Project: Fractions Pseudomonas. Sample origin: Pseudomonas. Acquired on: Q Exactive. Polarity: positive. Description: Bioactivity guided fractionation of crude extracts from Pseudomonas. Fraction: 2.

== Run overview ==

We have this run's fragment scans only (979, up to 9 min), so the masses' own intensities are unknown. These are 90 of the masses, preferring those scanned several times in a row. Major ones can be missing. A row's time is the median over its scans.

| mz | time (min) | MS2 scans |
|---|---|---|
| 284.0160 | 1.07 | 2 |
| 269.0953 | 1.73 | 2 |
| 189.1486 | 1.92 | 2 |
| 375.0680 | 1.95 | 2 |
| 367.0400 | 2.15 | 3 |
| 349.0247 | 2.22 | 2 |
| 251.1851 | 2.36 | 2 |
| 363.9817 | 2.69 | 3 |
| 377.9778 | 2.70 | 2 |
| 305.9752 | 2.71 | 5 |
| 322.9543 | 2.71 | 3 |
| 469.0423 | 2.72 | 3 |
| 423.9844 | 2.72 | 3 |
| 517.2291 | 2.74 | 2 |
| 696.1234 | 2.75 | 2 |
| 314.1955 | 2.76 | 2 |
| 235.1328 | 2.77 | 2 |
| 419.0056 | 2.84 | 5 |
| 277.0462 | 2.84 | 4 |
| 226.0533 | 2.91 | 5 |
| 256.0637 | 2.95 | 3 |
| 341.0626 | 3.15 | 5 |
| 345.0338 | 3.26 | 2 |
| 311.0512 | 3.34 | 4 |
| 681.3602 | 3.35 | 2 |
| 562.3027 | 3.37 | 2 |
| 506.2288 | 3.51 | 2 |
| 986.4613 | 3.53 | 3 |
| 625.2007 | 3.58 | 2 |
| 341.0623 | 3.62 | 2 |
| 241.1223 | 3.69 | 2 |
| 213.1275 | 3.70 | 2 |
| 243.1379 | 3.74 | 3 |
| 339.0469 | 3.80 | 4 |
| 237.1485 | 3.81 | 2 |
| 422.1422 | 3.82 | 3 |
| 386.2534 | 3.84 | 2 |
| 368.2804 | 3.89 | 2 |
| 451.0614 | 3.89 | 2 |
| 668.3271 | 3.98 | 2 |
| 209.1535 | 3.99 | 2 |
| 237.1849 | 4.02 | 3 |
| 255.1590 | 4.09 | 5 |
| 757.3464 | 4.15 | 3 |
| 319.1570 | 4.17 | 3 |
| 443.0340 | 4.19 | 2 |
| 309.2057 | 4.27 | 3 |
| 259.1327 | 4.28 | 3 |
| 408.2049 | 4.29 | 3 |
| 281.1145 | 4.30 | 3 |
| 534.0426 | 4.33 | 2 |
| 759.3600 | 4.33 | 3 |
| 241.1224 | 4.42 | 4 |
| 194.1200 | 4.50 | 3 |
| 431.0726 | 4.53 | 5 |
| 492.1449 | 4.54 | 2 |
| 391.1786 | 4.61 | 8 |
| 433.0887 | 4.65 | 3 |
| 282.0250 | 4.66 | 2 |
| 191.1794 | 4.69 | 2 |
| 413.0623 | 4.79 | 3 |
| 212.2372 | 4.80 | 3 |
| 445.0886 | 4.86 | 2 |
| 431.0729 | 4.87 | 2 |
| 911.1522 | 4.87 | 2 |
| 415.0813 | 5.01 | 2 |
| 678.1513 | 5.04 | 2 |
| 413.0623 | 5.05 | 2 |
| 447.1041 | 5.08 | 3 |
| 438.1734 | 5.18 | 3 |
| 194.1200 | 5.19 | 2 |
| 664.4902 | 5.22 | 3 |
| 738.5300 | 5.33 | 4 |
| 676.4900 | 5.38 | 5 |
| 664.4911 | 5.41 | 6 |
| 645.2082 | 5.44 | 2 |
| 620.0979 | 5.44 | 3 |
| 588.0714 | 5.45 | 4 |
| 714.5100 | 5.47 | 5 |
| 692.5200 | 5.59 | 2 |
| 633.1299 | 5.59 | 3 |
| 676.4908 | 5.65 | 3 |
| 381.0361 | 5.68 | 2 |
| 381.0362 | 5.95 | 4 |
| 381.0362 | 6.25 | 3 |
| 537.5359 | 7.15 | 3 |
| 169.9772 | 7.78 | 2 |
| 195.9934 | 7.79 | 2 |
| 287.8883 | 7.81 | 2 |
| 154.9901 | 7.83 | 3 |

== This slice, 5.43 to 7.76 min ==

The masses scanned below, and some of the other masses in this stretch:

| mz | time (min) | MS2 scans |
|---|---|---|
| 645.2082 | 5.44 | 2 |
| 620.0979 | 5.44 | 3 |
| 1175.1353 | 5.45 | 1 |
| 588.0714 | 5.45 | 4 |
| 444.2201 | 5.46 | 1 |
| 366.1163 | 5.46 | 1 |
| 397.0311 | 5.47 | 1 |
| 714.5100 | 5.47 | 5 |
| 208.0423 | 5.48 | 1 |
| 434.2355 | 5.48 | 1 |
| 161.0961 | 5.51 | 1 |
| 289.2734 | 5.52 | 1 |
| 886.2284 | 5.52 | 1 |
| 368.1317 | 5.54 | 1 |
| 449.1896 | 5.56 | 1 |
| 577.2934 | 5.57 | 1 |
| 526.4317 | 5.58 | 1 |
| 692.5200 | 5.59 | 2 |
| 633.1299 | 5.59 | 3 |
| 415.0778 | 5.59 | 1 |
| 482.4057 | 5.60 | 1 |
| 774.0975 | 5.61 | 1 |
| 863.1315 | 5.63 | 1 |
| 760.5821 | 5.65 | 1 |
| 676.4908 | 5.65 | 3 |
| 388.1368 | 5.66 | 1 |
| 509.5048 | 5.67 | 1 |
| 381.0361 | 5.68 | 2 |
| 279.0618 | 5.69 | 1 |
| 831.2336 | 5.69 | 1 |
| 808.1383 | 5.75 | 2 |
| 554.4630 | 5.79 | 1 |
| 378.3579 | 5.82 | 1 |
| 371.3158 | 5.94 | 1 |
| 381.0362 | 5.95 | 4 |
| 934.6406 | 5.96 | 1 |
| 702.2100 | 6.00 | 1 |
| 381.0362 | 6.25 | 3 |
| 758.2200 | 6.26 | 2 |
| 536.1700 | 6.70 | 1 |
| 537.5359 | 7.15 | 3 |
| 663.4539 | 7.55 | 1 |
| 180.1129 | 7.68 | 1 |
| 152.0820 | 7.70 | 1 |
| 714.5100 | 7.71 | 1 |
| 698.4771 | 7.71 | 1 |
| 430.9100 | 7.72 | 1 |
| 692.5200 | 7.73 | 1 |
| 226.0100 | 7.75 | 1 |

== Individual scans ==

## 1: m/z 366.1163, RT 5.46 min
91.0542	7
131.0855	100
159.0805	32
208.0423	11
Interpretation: By mass alone: 131.0855 C10H11+, 91.0542 C7H7+. Ranked ion formulas (unconfirmed): C15H21NNaO8+ 0.58; C21H20NO3S+ 0.35. The first would be C15H21NO8 as [M+Na]+. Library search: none.

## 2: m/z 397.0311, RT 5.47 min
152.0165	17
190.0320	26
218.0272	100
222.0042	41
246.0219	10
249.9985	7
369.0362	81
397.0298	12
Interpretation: Precursor loses CO to 369.0362. Ion formula probably C19H13N2O4S2+.
Possible structures for C19H12N2O4S2 [M+H]+ (probability): CN1C(=O)C(=C2SC(=S)N(c3ccc(C(=O)O)cc3)C2=O)c2ccccc21 0.46 | CN1C(=O)C(=C2SC(=S)N(c3cccc(C(=O)O)c3)C2=O)c2ccccc21 0.05 | something else 0.49

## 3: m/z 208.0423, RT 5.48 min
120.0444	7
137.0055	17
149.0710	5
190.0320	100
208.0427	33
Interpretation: The ion is C10H10NO2S+. Likely class: Azoles.

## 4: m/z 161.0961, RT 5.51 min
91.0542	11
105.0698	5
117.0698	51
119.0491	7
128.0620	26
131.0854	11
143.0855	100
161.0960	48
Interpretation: The ion is C11H13O+.

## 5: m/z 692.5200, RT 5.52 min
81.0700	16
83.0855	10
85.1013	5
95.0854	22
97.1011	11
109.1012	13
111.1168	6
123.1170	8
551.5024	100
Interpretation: PE 32:0, C37H74NO8P, [M+H]+; phosphatidylethanolamine by its class-specific fragments. Sum composition; the individual chains are not resolved.

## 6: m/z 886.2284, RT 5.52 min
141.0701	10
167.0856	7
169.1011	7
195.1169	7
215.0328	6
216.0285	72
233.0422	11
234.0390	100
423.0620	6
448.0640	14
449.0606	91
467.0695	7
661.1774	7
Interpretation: By mass alone: 169.1011 C13H13+, 141.0701 C11H9+. No confident formula. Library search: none.

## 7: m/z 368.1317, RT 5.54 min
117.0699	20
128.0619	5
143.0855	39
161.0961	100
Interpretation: By mass alone: 143.0855 C11H11+, 117.0699 C9H9+. Ranked ion formulas (unconfirmed): C21H22NO3S+ 0.56; C15H23NNaO8+ 0.39. The first would be C21H21NO3S as [M+H]+. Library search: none.

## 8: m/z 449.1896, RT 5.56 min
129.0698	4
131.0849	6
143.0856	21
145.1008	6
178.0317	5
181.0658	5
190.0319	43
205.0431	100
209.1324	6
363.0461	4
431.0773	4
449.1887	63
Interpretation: By mass alone: 145.1008 C11H13+, 143.0856 C11H11+, 131.0849 C10H11+. Ranked ion formulas (unconfirmed): C26H29N2O3S+ 0.44. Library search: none.

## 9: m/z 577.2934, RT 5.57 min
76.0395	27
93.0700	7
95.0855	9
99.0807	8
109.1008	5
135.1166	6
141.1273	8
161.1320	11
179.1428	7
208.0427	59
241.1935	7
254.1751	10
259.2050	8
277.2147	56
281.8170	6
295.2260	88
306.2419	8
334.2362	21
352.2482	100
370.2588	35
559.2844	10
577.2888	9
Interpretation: Ion formula probably C30H45N2O7S+.

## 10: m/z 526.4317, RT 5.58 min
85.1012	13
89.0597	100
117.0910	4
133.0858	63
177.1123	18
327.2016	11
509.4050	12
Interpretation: Ion C27H60NO8+, likely [M+NH4]+ of C27H56O8; structure open. Likely class: Organooxygen compounds.
Possible structures for C27H56O8 [M+NH4]+ (probability): CCCCCCCCCCCCCOCCOCCOCCOCCOCCOCCOCCO 0.19 | CCCCCCCCCCCC(C)OCCOCCOCCOCCOCCOCCOCCO (in silico) 0.10 | something else 0.71

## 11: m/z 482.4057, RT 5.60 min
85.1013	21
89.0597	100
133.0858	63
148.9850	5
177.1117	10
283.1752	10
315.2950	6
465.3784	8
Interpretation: Ion C25H56NO7+, likely [M+NH4]+ of C25H52O7; structure open. Likely class: Organooxygen compounds.

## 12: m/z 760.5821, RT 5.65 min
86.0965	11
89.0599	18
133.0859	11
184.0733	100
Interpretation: Lipid: PC 34:1 (C42H82NO8P, [M+H]+). Only the total of carbons and double bonds is known.

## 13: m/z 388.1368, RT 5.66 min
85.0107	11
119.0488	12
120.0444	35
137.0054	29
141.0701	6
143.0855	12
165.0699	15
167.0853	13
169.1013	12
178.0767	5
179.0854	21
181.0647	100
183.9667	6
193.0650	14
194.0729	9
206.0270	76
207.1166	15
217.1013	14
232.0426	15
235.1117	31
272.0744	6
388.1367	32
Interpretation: By mass alone: 169.1013 C13H13+, 143.0855 C11H11+, 141.0701 C11H9+. Ranked ion formulas (unconfirmed): C24H22NO2S+ 0.78; C18H23NNaO7+ 0.15. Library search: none.

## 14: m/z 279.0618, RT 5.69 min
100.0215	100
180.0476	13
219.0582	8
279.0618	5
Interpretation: Ion formula probably C13H15N2OS2+.

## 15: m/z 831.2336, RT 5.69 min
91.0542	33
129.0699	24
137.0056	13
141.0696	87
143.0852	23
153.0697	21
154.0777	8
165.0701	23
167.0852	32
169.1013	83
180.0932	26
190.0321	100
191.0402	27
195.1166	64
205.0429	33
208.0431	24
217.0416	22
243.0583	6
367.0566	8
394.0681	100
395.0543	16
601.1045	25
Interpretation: By mass alone: 169.1013 C13H13+, 143.0852 C11H11+, 141.0696 C11H9+, 129.0699 C10H9+, 91.0542 C7H7+. Often a marker: 91.0542 (benzyl or tropylium); isomers are possible. No confident formula. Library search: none.

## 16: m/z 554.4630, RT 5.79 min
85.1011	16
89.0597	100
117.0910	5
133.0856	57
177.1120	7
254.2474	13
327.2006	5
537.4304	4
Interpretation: Ion C29H64NO8+, likely [M+NH4]+ of C29H60O8; structure open.
Possible structures for C29H60O8 [M+NH4]+ (probability): CCCCCCCCCCCCCCCOCCOCCOCCOCCOCCOCCOCCO 0.48 | something else 0.52

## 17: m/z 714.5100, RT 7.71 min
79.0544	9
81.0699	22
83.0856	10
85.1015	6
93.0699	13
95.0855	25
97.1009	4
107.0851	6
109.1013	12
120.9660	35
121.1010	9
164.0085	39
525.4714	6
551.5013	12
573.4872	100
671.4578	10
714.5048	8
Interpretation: Lipid: PE 34:3 (C39H72NO8P, [M+H]+).

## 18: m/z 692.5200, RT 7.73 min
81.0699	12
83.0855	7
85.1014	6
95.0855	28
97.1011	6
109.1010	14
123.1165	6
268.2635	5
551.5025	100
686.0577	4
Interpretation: Lipid: PE 32:0 (C37H74NO8P, [M+H]+).

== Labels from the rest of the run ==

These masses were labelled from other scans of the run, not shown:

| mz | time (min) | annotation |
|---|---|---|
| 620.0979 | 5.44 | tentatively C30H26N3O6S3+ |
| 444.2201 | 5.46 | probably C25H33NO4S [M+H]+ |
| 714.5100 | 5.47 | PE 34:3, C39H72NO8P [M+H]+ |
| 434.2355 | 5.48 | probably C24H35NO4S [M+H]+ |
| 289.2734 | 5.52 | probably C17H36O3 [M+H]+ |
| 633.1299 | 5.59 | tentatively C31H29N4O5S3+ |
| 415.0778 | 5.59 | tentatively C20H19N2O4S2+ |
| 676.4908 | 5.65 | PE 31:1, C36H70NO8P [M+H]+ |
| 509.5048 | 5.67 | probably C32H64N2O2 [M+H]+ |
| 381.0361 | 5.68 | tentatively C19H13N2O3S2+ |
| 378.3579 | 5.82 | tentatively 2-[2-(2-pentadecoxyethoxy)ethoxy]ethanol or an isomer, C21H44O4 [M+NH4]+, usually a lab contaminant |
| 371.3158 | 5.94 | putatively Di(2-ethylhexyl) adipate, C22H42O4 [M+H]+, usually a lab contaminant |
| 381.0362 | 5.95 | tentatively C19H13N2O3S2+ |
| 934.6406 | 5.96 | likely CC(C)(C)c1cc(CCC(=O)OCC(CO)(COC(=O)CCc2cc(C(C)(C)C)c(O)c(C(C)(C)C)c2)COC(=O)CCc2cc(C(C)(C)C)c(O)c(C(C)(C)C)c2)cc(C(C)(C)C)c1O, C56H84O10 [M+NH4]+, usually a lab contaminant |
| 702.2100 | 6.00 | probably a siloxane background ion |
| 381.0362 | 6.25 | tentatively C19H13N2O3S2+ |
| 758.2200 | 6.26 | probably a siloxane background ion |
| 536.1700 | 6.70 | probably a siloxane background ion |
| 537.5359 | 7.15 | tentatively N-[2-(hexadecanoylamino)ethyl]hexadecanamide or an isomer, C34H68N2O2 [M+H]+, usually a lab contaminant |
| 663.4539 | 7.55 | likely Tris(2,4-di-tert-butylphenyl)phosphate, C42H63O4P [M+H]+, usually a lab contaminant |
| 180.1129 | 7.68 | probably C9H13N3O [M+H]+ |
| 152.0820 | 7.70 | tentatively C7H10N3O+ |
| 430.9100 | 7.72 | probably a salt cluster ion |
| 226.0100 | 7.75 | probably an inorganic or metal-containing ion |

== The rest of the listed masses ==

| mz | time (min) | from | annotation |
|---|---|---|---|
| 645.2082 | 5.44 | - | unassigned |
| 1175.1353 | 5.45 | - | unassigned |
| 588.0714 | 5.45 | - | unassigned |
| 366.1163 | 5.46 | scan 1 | unassigned |
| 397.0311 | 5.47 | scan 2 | tentatively C19H13N2O4S2+ |
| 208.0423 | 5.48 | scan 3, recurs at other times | C10H10NO2S+ (perhaps background, or a peak's tail) |
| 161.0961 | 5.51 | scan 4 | C11H13O+ |
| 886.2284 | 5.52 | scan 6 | unassigned |
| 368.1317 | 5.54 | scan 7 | unassigned |
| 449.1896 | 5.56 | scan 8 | unassigned |
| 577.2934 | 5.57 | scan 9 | tentatively C30H45N2O7S+ |
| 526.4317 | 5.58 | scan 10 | probably C27H56O8 [M+NH4]+ |
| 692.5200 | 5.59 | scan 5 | PE 32:0, C37H74NO8P [M+H]+ |
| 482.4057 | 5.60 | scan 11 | probably C25H52O7 [M+NH4]+ |
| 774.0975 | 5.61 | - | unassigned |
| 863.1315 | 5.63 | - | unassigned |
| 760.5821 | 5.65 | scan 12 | PC 34:1, C42H82NO8P [M+H]+ |
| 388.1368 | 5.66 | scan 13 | unassigned |
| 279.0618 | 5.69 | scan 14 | tentatively C13H15N2OS2+ |
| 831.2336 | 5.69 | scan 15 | unassigned |
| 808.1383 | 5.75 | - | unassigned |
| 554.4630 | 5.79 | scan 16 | probably C29H60O8 [M+NH4]+ |
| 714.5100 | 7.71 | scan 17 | PE 34:3, C39H72NO8P [M+H]+ |
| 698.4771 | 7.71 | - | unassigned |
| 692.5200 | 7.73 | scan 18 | PE 32:0, C37H74NO8P [M+H]+ |